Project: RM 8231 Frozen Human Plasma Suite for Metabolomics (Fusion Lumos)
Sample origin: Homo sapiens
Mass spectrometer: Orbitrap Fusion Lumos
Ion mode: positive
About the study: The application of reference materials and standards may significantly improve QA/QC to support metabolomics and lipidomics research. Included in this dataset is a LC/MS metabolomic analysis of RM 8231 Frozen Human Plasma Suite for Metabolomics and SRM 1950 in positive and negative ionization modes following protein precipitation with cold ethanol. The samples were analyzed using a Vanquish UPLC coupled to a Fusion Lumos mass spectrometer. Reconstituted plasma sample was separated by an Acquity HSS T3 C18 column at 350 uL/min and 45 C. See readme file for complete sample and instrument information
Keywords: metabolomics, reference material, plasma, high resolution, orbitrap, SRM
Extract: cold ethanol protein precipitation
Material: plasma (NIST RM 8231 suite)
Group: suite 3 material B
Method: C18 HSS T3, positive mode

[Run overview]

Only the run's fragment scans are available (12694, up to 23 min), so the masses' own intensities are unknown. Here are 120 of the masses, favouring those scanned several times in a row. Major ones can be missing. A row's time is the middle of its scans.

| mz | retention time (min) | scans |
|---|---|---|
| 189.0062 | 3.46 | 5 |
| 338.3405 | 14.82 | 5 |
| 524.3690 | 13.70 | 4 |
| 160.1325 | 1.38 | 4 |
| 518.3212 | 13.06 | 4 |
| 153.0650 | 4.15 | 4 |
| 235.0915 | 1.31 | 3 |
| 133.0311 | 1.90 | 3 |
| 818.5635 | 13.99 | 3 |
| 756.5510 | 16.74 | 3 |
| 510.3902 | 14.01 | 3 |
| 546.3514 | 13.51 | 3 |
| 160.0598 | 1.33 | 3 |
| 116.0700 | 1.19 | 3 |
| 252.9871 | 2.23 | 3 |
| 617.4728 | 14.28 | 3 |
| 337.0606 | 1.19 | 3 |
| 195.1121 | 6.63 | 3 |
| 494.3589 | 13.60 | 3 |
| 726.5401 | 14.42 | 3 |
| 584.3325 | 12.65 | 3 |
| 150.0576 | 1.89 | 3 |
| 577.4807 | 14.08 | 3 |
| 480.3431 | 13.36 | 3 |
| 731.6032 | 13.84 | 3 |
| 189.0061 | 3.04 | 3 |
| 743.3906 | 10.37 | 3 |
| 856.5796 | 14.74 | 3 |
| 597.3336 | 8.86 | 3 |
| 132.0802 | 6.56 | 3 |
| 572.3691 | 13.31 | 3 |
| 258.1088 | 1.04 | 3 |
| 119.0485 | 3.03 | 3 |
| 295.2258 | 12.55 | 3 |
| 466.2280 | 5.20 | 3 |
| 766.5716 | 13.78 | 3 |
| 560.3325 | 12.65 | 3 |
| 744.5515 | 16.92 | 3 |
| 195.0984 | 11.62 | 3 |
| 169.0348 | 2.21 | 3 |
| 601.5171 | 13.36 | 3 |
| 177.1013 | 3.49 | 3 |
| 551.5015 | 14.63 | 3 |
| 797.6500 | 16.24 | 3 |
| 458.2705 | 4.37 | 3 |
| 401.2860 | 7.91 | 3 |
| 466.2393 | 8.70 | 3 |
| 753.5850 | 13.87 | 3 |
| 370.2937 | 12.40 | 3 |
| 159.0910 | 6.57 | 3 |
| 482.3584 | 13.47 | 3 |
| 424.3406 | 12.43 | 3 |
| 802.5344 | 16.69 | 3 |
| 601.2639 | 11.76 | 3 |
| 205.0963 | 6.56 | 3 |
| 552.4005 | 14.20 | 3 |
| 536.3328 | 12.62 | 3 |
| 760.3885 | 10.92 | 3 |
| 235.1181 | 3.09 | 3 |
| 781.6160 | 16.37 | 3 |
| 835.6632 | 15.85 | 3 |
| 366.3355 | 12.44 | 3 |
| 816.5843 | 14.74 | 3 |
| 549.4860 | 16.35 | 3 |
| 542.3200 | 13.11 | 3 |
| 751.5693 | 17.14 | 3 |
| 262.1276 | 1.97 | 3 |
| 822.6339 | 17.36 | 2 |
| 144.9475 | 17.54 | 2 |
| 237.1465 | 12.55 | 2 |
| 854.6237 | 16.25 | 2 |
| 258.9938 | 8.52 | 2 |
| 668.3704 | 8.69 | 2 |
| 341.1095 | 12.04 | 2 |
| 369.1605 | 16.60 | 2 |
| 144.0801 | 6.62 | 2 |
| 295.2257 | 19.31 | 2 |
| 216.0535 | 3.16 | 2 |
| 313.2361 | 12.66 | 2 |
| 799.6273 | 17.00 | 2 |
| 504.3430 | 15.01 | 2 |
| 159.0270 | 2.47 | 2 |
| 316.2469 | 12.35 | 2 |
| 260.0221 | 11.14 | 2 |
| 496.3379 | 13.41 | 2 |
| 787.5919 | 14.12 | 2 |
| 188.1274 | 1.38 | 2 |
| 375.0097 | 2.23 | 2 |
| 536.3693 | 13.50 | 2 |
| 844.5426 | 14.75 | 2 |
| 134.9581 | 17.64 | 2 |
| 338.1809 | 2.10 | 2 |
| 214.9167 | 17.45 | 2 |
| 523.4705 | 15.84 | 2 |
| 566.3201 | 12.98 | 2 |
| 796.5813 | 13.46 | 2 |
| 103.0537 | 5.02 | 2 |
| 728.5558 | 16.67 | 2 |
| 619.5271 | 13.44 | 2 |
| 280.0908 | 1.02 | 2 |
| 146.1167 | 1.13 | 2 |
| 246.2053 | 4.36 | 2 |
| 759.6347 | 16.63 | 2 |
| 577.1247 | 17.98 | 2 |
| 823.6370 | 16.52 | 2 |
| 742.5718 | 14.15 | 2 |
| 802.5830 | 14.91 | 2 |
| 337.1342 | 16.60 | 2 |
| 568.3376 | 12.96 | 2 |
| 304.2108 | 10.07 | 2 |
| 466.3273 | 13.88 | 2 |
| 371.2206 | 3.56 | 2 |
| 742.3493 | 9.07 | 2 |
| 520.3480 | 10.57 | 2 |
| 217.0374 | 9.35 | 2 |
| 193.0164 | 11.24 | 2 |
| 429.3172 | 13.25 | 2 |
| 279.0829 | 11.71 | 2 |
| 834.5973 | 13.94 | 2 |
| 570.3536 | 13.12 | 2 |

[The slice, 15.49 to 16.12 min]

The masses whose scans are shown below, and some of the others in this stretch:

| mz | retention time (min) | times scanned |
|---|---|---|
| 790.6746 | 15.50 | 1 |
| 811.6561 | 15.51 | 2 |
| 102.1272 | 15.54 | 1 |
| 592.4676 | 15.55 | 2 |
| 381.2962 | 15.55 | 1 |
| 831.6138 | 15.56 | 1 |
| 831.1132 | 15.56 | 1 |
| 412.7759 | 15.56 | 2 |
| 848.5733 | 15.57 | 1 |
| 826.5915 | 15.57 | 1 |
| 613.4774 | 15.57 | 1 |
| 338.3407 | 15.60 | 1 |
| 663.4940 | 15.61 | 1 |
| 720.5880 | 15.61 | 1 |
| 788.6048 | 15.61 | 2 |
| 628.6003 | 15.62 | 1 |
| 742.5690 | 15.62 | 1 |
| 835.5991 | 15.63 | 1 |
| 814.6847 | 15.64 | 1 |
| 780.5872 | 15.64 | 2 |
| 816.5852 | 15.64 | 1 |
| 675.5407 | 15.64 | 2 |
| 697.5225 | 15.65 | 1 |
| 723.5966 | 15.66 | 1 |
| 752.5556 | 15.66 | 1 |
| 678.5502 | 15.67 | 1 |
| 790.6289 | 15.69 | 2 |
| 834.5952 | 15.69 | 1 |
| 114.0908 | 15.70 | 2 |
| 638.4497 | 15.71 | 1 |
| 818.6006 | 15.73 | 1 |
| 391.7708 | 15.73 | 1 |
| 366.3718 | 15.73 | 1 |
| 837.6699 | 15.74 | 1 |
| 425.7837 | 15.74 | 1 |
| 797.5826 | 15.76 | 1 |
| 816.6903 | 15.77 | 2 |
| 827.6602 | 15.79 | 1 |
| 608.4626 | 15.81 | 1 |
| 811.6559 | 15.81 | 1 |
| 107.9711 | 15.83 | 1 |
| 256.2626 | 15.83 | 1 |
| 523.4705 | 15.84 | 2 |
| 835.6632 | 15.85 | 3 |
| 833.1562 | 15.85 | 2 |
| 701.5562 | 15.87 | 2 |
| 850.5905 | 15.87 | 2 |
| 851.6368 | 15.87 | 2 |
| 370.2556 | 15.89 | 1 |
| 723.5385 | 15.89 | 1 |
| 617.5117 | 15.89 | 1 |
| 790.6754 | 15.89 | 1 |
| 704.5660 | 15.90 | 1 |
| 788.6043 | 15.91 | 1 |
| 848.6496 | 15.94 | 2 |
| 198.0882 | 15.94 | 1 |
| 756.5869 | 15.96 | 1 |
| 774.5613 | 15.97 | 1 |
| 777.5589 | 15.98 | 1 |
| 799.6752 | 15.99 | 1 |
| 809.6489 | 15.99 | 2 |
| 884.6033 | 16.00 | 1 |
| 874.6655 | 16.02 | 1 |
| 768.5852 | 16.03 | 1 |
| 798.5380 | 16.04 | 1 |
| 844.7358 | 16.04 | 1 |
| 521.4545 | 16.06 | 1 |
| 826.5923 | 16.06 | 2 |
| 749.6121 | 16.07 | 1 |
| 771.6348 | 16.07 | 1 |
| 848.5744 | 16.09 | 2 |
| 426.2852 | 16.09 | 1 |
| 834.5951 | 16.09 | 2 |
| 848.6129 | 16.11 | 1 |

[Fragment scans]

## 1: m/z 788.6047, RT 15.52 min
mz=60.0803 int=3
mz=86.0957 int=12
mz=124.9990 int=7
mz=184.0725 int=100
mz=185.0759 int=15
Best ion formula, uncertain: C44H85NO8P+. The selected precursor is its M+2 isotope peak.

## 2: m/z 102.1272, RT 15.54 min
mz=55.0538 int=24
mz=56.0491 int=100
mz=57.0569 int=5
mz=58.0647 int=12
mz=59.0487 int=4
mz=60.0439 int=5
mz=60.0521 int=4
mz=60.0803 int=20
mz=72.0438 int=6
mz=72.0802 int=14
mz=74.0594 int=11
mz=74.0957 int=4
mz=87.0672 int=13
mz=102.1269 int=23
C6H16N+; most likely C6H15N as [M+H]+. No structure assigned.

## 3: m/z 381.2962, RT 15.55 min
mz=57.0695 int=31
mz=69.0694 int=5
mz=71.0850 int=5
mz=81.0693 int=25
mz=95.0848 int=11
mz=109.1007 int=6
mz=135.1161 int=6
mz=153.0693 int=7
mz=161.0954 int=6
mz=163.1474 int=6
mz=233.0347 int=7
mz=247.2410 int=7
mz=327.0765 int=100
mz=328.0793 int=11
Best ion formula, uncertain: C21H42NaO4+. Another ion of the same compound would help confirm this. Much of the strong signal is not assigned to this ion.

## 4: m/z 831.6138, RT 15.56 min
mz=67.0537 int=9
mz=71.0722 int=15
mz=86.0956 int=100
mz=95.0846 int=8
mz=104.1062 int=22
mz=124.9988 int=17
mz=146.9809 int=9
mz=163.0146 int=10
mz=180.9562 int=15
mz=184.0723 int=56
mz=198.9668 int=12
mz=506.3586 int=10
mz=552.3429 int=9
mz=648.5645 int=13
Small ions: 104.1062 C5H14NO+, 95.0846 C7H11+, 86.0956 C5H12N+, 67.0537 C5H7+.

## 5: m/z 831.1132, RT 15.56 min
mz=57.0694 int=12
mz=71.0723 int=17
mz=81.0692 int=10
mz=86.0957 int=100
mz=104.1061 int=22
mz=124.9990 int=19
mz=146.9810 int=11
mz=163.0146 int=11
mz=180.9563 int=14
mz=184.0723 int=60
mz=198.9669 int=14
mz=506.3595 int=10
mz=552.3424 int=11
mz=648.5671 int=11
Small ions: 104.1061 C5H14NO+, 86.0957 C5H12N+, 81.0692 C6H9+, 57.0694 C4H9+.

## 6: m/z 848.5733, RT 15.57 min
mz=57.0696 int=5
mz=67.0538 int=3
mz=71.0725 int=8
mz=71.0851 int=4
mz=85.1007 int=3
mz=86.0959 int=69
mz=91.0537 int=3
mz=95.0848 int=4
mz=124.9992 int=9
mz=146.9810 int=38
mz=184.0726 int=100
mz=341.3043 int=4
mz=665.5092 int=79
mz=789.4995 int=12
Best ion formula, uncertain: C46H84NNaO9P+.
Fragment ions: 57.0696: C4H9+ | 71.0851: C5H11+ | 86.0959: C5H12N+ | 146.9810: C2H5NaO4P+ | 665.5092: C43H69O5+ | 789.4995: C43H75NaO9P+ (loss of C3H9N)

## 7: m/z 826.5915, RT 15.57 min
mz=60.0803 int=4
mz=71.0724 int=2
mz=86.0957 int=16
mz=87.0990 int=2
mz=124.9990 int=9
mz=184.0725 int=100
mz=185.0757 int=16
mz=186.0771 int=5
C46H85NO9P+; most likely C46H84NO9P as [M+H]+. No structure assigned.
Fragment ions: 60.0803: C3H10N+ | 86.0957: C5H12N+ | 124.9990: C2H6O4P+ | 184.0725: C5H15NO4P+

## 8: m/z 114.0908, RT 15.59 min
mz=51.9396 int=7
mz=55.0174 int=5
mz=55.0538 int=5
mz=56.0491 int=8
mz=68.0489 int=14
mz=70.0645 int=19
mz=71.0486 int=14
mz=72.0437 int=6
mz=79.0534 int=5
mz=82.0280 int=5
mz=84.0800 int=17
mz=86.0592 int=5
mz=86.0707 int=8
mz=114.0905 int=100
C6H12NO+; most likely C6H11NO as [M+H]+. No structure assigned.
Possible structures for C6H11NO [M+H]+ (probability): 0.32 Caprolactam, OC1=NCCCCC1 | 0.05 2-imino-4-methylpentanal, CC(C)CC(=N)C=O | 0.05 2-iminohexanal, CCCCC(=N)C=O | 0.58 other
Fragment ions: 55.0174: C3H3O+ (loss of C3H9N) | 55.0538: C4H7+ (loss of C2H5NO) | 56.0491: C3H6N+ (loss of C3H6O) | 68.0489: C4H6N+ (loss of C2H6O) | 70.0645: C4H8N+ (loss of C2H4O) | 71.0486: C4H7O+ (loss of C2H5N) | 72.0437: C3H6NO+ (loss of C3H6) | 79.0534: C6H7+ (loss of H2O + NH3) | 84.0800: C5H10N+ (loss of CH2O) | 86.0592: C4H8NO+ (loss of C2H4) | 114.0905: precursor

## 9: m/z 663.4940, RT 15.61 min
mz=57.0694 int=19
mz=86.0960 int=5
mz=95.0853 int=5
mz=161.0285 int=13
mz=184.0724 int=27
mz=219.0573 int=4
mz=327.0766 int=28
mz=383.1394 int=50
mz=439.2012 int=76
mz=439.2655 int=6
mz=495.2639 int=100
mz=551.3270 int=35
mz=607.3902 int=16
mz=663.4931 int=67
Small ions: 86.0960 C5H12N+, 57.0694 C4H9+.

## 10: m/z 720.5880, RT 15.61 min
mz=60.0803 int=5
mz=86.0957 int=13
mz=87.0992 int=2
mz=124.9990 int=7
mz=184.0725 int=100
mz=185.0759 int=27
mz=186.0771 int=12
Level 3: PC O-32:0 | C40H82NO7P | [M+H]+.
Fragment ions: 60.0803: C3H10N+ | 86.0957: C5H12N+ | 124.9990: C2H6O4P+ | 184.0725: C5H15NO4P+

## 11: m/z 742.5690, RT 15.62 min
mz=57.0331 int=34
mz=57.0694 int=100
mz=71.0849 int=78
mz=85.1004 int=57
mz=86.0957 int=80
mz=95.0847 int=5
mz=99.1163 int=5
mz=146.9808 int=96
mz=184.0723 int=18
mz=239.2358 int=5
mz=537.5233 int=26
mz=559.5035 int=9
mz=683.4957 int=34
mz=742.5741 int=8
Comes out with scan 10, and together they fit one molecule, C40H82NO7P, as [M+H]+ there and [M+Na]+ here. The ion is then C40H82NNaO7P+.
Fragment ions: 57.0331: C3H5O+ | 57.0694: C4H9+ | 71.0849: C5H11+ | 85.1004: C6H13+ | 86.0957: C5H12N+ | 95.0847: C7H11+ | 99.1163: C7H15+ | 146.9808: C2H5NaO4P+ | 239.2358: C16H31O+ | 537.5233: C38H67N+• | 683.4957: C37H73NaO7P+ (loss of C3H9N) | 742.5741: precursor

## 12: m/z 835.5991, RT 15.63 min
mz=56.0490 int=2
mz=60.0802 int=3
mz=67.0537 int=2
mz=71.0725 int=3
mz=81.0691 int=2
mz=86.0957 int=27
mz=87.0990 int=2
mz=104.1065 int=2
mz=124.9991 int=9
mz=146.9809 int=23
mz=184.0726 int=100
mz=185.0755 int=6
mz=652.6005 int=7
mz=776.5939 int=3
Best ion formula, uncertain: C46H86NNaO8P+. The selected precursor is its M+1 isotope peak.

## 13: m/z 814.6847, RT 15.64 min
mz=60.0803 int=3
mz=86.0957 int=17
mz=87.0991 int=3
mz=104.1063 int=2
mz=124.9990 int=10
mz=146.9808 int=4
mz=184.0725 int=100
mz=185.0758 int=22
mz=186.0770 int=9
Lipid SM 42:2;O2 (C47H93N2O6P, [M+H]+); chains and positions are not fixed. The selected precursor is its M+1 isotope peak.

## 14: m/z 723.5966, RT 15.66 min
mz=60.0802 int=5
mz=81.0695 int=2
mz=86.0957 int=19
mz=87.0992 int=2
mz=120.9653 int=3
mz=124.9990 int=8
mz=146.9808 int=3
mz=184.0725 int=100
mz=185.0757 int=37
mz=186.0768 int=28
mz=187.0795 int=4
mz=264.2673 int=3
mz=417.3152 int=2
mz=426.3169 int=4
Small ions: 86.0957 C5H12N+, 60.0802 C3H10N+.

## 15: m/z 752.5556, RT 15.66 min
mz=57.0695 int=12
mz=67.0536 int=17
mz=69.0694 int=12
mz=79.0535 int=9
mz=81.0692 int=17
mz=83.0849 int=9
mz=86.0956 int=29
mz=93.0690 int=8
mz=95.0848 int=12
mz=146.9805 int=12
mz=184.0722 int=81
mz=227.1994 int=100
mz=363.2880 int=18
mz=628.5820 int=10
Best ion formula, uncertain: C43H79NO7P+.
Fragment ions: 57.0695: C4H9+ | 67.0536: C5H7+ | 69.0694: C5H9+ | 79.0535: C6H7+ | 81.0692: C6H9+ | 83.0849: C6H11+ | 86.0956: C5H12N+ | 93.0690: C7H9+ | 95.0848: C7H11+ | 184.0722: C5H15NO4P+ | 227.1994: C14H27O2+

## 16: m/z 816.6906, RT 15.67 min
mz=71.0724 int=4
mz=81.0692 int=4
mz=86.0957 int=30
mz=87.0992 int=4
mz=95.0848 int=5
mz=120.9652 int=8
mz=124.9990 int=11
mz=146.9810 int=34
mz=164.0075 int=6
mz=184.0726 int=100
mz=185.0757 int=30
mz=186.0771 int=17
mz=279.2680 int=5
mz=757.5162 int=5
Probably SM 41:2;O2, C46H91N2O6P, as [M+NH4]+. Another ion of the same compound would help confirm this.
Fragment ions: 86.0957: C5H12N+ | 95.0848: C7H11+ | 124.9990: C2H6O4P+ | 184.0726: C5H15NO4P+

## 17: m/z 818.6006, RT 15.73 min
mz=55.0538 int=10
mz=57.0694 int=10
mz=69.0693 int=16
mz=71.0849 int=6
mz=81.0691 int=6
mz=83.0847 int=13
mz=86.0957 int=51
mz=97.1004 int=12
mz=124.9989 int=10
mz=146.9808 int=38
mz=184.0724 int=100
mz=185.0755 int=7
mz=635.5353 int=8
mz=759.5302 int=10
Best ion formula, uncertain: C48H85NO7P+. Another ion of the same compound would help confirm this.
Fragment ions: 55.0538: C4H7+ | 57.0694: C4H9+ | 69.0693: C5H9+ | 71.0849: C5H11+ | 81.0691: C6H9+ | 83.0847: C6H11+ | 86.0957: C5H12N+ | 97.1004: C7H13+ | 124.9989: C2H6O4P+ | 184.0724: C5H15NO4P+ | 635.5353: C43H71O3+ (loss of C5H14NO4P)

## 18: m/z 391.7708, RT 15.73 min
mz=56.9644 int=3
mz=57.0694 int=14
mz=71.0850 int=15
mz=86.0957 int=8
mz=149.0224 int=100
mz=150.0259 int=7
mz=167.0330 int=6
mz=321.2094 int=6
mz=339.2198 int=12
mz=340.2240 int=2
Small ions: 86.0957 C5H12N+, 71.0850 C5H11+, 57.0694 C4H9+.

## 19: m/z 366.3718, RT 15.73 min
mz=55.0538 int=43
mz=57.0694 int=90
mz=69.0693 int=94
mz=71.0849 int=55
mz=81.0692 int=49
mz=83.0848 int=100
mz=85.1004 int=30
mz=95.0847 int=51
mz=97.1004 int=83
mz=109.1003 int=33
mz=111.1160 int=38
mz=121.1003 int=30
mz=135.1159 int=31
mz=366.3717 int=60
C24H48NO+; most likely C24H47NO as [M+H]+. No structure assigned.
Fragment ions: 55.0538: C4H7+ | 57.0694: C4H9+ | 69.0693: C5H9+ | 71.0849: C5H11+ | 81.0692: C6H9+ | 83.0848: C6H11+ | 85.1004: C6H13+ | 95.0847: C7H11+ | 97.1004: C7H13+ | 109.1003: C8H13+ | 111.1160: C8H15+ | 121.1003: C9H13+ | 135.1159: C10H15+ | 366.3717: precursor

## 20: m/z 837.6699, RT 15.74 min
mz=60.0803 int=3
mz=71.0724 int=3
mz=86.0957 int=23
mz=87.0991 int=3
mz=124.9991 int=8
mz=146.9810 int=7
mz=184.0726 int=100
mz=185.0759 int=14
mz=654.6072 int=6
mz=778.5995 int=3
Best ion formula, uncertain: C47H93N2NaO6P+. Likely class: Sphingolipids. The selected precursor is its M+2 isotope peak.

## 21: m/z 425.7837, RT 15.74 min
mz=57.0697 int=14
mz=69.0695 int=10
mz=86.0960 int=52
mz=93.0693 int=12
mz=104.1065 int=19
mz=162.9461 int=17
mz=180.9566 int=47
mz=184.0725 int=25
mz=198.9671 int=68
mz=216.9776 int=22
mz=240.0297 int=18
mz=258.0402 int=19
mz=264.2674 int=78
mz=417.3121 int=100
Small ions: 104.1065 C5H14NO+, 93.0693 C7H9+, 86.0960 C5H12N+, 69.0695 C5H9+, 57.0697 C4H9+.

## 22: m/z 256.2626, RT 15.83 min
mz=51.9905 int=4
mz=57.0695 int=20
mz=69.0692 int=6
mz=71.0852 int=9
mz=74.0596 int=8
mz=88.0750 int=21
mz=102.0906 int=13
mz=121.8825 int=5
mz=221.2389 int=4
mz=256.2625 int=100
[M+H]+ of C16H33NO; probably Palmitamide, CCCCCCCCCCCCCCCC(N)=O or a near isomer. Likely class: Fatty Acyls.
Fragment ions: 57.0695: C4H9+ (loss of C12H25NO) | 69.0692: C5H9+ (loss of C11H25NO) | 71.0852: C5H11+ (loss of C11H23NO) | 74.0596: C3H8NO+ (loss of C13H26) | 88.0750: C4H10NO+ (loss of C12H24) | 102.0906: C5H12NO+ (loss of C11H22) | 256.2625: precursor

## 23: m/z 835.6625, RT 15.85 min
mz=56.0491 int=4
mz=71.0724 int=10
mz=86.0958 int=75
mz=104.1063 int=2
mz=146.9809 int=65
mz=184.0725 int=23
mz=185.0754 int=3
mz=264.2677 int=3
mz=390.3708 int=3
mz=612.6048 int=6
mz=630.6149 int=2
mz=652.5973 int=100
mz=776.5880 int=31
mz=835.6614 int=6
Lipid SM 42:2;O2 (C47H93N2O6P, [M+Na]+); chains and positions are not fixed.
Fragment ions: 56.0491: C3H6N+ | 86.0958: C5H12N+ | 146.9809: C2H5NaO4P+ | 612.6048: C42H78NO+ | 776.5880: C44H84NNaO6P+ (loss of C3H9N) | 835.6614: precursor

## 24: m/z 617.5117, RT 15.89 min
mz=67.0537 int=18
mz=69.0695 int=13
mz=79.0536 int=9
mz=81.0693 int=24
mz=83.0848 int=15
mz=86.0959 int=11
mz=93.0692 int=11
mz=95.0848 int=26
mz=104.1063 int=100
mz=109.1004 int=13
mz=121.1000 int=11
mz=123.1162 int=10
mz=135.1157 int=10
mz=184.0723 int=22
Small ions: 135.1157 C10H15+, 123.1162 C9H15+, 121.1000 C9H13+, 109.1004 C8H13+, 104.1063 C5H14NO+, 95.0848 C7H11+, 93.0692 C7H9+, 86.0959 C5H12N+, 83.0848 C6H11+, 81.0693 C6H9+, 79.0536 C6H7+, 69.0695 C5H9+, 67.0537 C5H7+.

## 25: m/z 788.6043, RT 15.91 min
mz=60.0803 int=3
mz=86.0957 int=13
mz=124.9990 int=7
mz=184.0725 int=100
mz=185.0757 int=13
Best ion formula, uncertain: C44H85NO8P+. The selected precursor is its M+2 isotope peak.

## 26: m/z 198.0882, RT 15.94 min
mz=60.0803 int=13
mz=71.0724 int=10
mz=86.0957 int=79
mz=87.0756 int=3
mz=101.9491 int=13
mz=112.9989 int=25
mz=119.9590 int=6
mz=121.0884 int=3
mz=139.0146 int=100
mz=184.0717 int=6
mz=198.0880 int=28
Ion formula C6H17NO4P+; adduct and structure open.
Fragment ions: 60.0803: C3H10N+ (loss of C3H7O4P) | 86.0957: C5H12N+ (loss of CH5O4P) | 112.9989: CH6O4P+ (loss of C5H11N) | 139.0146: C3H8O4P+ (loss of C3H9N) | 184.0717: C5H15NO4P+ (loss of CH2) | 198.0880: precursor

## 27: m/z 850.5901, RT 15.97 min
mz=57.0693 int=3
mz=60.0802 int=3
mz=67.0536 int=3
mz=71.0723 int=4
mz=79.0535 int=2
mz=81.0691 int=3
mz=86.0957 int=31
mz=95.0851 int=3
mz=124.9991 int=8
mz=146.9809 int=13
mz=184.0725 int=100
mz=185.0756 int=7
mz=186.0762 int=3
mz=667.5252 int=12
Tentatively the lipid PC 40:6;O (C48H84NO9P, [M+H]+).
Fragment ions: 86.0957: C5H12N+ | 124.9991: C2H6O4P+ | 184.0725: C5H15NO4P+ | 667.5252: C43H71O5+ (loss of C5H14NO4P)

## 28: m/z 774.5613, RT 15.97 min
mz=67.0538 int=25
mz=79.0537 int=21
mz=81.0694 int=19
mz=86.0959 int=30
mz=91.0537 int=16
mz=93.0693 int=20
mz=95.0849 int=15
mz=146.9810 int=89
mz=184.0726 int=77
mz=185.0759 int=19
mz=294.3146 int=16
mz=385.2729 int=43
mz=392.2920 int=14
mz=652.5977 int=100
C42H81NO9P+; most likely C42H80NO9P as [M+H]+. No structure assigned. Likely class: Glycerophospholipids. This scan alone may not settle the call.
Fragment ions: 67.0538: C5H7+ | 79.0537: C6H7+ | 81.0694: C6H9+ | 86.0959: C5H12N+ | 91.0537: C7H7+ | 93.0693: C7H9+ | 95.0849: C7H11+ | 184.0726: C5H15NO4P+ | 385.2729: C28H35N+• | 392.2920: C27H38NO+

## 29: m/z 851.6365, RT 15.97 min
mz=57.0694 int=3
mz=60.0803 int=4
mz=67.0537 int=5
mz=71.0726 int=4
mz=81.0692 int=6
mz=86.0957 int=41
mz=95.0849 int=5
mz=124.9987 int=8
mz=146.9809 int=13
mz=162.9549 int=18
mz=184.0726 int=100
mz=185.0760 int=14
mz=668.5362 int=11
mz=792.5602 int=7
Comes out with scan 23, and the two masses fit one molecule, C47H93N2O6P, as [M+Na]+ there and [M+K]+ here. Probably SM 42:2;O2, C47H93N2O6P, as [M+K]+. Another ion of the same compound would help confirm this.
Fragment ions: 67.0537: C5H7+ | 81.0692: C6H9+ | 86.0957: C5H12N+ | 95.0849: C7H11+ | 162.9549: C2H5KO4P+ | 792.5602: C44H84KNO6P+ (loss of C3H9N)

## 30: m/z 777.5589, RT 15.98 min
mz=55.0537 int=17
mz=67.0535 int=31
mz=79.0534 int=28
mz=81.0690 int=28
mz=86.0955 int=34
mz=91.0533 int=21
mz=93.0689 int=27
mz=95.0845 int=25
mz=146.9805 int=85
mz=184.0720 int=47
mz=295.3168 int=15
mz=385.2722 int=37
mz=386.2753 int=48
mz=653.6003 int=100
Best ion formula, uncertain: C45H79NO7P+. The selected precursor is its M+1 isotope peak.

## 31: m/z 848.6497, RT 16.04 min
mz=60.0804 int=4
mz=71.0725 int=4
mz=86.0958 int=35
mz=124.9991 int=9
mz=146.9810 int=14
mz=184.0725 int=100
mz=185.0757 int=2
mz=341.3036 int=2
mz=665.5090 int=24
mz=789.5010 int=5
C50H91NO7P+; most likely C50H90NO7P as [M+H]+. No structure assigned.
Fragment ions: 86.0958: C5H12N+ | 124.9991: C2H6O4P+ | 184.0725: C5H15NO4P+ | 665.5090: C39H72NO5P+•

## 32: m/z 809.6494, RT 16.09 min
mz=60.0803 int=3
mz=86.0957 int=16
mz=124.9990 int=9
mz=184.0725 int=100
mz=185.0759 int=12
Probably SM 42:4;O2, C47H89N2O6P, as [M+H]+. Another ion of the same compound would help confirm this.
Fragment ions: 86.0957: C5H12N+ | 124.9990: C2H6O4P+ | 184.0725: C5H15NO4P+

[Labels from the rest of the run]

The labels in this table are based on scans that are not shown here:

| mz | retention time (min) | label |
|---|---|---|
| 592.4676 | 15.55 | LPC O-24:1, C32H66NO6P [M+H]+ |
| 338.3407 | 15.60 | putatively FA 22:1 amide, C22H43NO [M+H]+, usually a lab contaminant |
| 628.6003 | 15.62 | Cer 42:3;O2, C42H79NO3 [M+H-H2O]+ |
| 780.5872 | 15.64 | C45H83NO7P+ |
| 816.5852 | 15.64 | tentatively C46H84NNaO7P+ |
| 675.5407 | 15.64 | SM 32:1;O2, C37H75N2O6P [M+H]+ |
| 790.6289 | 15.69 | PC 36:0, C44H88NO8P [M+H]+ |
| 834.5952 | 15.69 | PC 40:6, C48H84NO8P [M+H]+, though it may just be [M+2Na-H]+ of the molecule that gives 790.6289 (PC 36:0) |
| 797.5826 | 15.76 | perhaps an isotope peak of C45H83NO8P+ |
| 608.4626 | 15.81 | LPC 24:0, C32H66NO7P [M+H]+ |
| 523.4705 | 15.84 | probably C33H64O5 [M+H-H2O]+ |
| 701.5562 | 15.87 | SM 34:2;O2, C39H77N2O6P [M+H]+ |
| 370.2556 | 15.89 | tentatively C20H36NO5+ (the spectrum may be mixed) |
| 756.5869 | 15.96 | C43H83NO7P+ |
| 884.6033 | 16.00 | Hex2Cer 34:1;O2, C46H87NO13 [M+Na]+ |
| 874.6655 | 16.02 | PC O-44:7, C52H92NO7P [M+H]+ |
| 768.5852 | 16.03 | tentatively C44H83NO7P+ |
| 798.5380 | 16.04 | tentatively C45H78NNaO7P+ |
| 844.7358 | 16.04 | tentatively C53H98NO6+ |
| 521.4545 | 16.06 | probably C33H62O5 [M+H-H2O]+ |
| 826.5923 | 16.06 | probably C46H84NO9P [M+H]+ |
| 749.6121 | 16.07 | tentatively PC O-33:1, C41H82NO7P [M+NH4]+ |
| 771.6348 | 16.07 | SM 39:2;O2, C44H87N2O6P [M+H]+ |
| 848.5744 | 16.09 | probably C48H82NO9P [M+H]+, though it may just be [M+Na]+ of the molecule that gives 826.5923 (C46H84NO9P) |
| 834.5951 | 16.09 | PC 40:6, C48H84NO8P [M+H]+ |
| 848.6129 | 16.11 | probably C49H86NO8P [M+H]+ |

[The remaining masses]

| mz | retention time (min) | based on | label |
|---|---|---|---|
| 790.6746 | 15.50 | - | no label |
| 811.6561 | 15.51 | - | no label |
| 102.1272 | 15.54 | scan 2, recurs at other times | probably C6H15N [M+H]+ (perhaps background, or a peak's tail) |
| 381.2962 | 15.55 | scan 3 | tentatively C21H42NaO4+ (the spectrum may be mixed) |
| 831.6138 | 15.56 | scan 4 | no label |
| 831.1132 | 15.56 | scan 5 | no label |
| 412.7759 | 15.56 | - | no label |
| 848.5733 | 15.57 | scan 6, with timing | probably [M+Na]+ of the molecule that gives 826.5915 (C46H84NO9P) |
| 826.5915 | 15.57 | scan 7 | probably C46H84NO9P [M+H]+ |
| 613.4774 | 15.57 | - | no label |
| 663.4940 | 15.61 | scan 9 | no label |
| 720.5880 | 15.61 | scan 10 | PC O-32:0, C40H82NO7P [M+H]+ |
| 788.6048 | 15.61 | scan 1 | perhaps an isotope peak of C44H85NO8P+ |
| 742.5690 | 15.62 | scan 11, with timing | probably [M+Na]+ of the molecule that gives 720.5880 (PC O-32:0) |
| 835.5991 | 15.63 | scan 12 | perhaps an isotope peak of C46H86NNaO8P+ |
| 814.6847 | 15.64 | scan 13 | perhaps an isotope peak of C47H94N2O6P+ |
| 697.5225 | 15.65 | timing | probably [M+Na]+ of the molecule that gives 675.5407 (SM 32:1;O2) |
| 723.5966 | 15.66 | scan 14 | no label |
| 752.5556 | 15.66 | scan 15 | tentatively C43H79NO7P+ |
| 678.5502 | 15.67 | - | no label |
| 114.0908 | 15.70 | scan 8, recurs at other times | probably C6H11NO [M+H]+ (perhaps background, or a peak's tail) |
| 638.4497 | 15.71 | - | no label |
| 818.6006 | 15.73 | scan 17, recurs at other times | tentatively C48H85NO7P+ (perhaps background, or a peak's tail) |
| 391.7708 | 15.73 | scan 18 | no label |
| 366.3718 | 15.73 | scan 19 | probably C24H47NO [M+H]+ |
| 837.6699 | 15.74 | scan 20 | perhaps an isotope peak of C47H93N2NaO6P+ |
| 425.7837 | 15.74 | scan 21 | no label |
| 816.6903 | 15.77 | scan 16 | likely SM 41:2;O2, C46H91N2O6P [M+NH4]+ |
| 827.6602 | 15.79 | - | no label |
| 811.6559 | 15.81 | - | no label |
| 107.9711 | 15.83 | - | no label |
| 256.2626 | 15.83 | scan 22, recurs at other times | likely Palmitamide or an isomer, C16H33NO [M+H]+, usually a lab contaminant (perhaps background, or a peak's tail) |
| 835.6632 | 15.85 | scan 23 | SM 42:2;O2, C47H93N2O6P [M+Na]+ |
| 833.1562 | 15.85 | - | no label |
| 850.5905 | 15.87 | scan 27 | tentatively PC 40:6;O, C48H84NO9P [M+H]+ |
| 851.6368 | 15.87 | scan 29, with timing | probably [M+K]+ of the molecule that gives 835.6632 (SM 42:2;O2) |
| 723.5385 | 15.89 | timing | probably [M+Na]+ of the molecule that gives 701.5562 (SM 34:2;O2) |
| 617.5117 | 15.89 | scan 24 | no label |
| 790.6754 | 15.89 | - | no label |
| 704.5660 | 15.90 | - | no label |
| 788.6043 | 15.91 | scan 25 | perhaps an isotope peak of C44H85NO8P+ |
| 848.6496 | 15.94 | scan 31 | probably C50H90NO7P [M+H]+ |
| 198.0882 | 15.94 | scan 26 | C6H17NO4P+ |
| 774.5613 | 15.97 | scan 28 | probably C42H80NO9P [M+H]+ |
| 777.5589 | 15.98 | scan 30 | perhaps an isotope peak of C45H79NO7P+ |
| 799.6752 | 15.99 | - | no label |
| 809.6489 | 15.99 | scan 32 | likely SM 42:4;O2, C47H89N2O6P [M+H]+ |
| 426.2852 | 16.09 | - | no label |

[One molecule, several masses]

- At 15.57 min, 2 masses probably come from one molecule, C46H84NO9P: 826.5915 [M+H]+ and 848.5733 [M+Na]+.
- At 15.61 min, 2 masses probably come from one molecule, PC O-32:0 (C40H82NO7P): 720.5880 [M+H]+ and 742.5690 [M+Na]+.
- At 15.64 min, 2 masses probably come from one molecule, SM 32:1;O2 (C37H75N2O6P): 675.5407 [M+H]+ and 697.5225 [M+Na]+.
- At 15.85 min, 2 masses probably come from one molecule, SM 42:2;O2 (C47H93N2O6P): 835.6632 [M+Na]+ and 851.6368 [M+K]+.
- At 15.87 min, 2 masses probably come from one molecule, SM 34:2;O2 (C39H77N2O6P): 701.5562 [M+H]+ and 723.5385 [M+Na]+.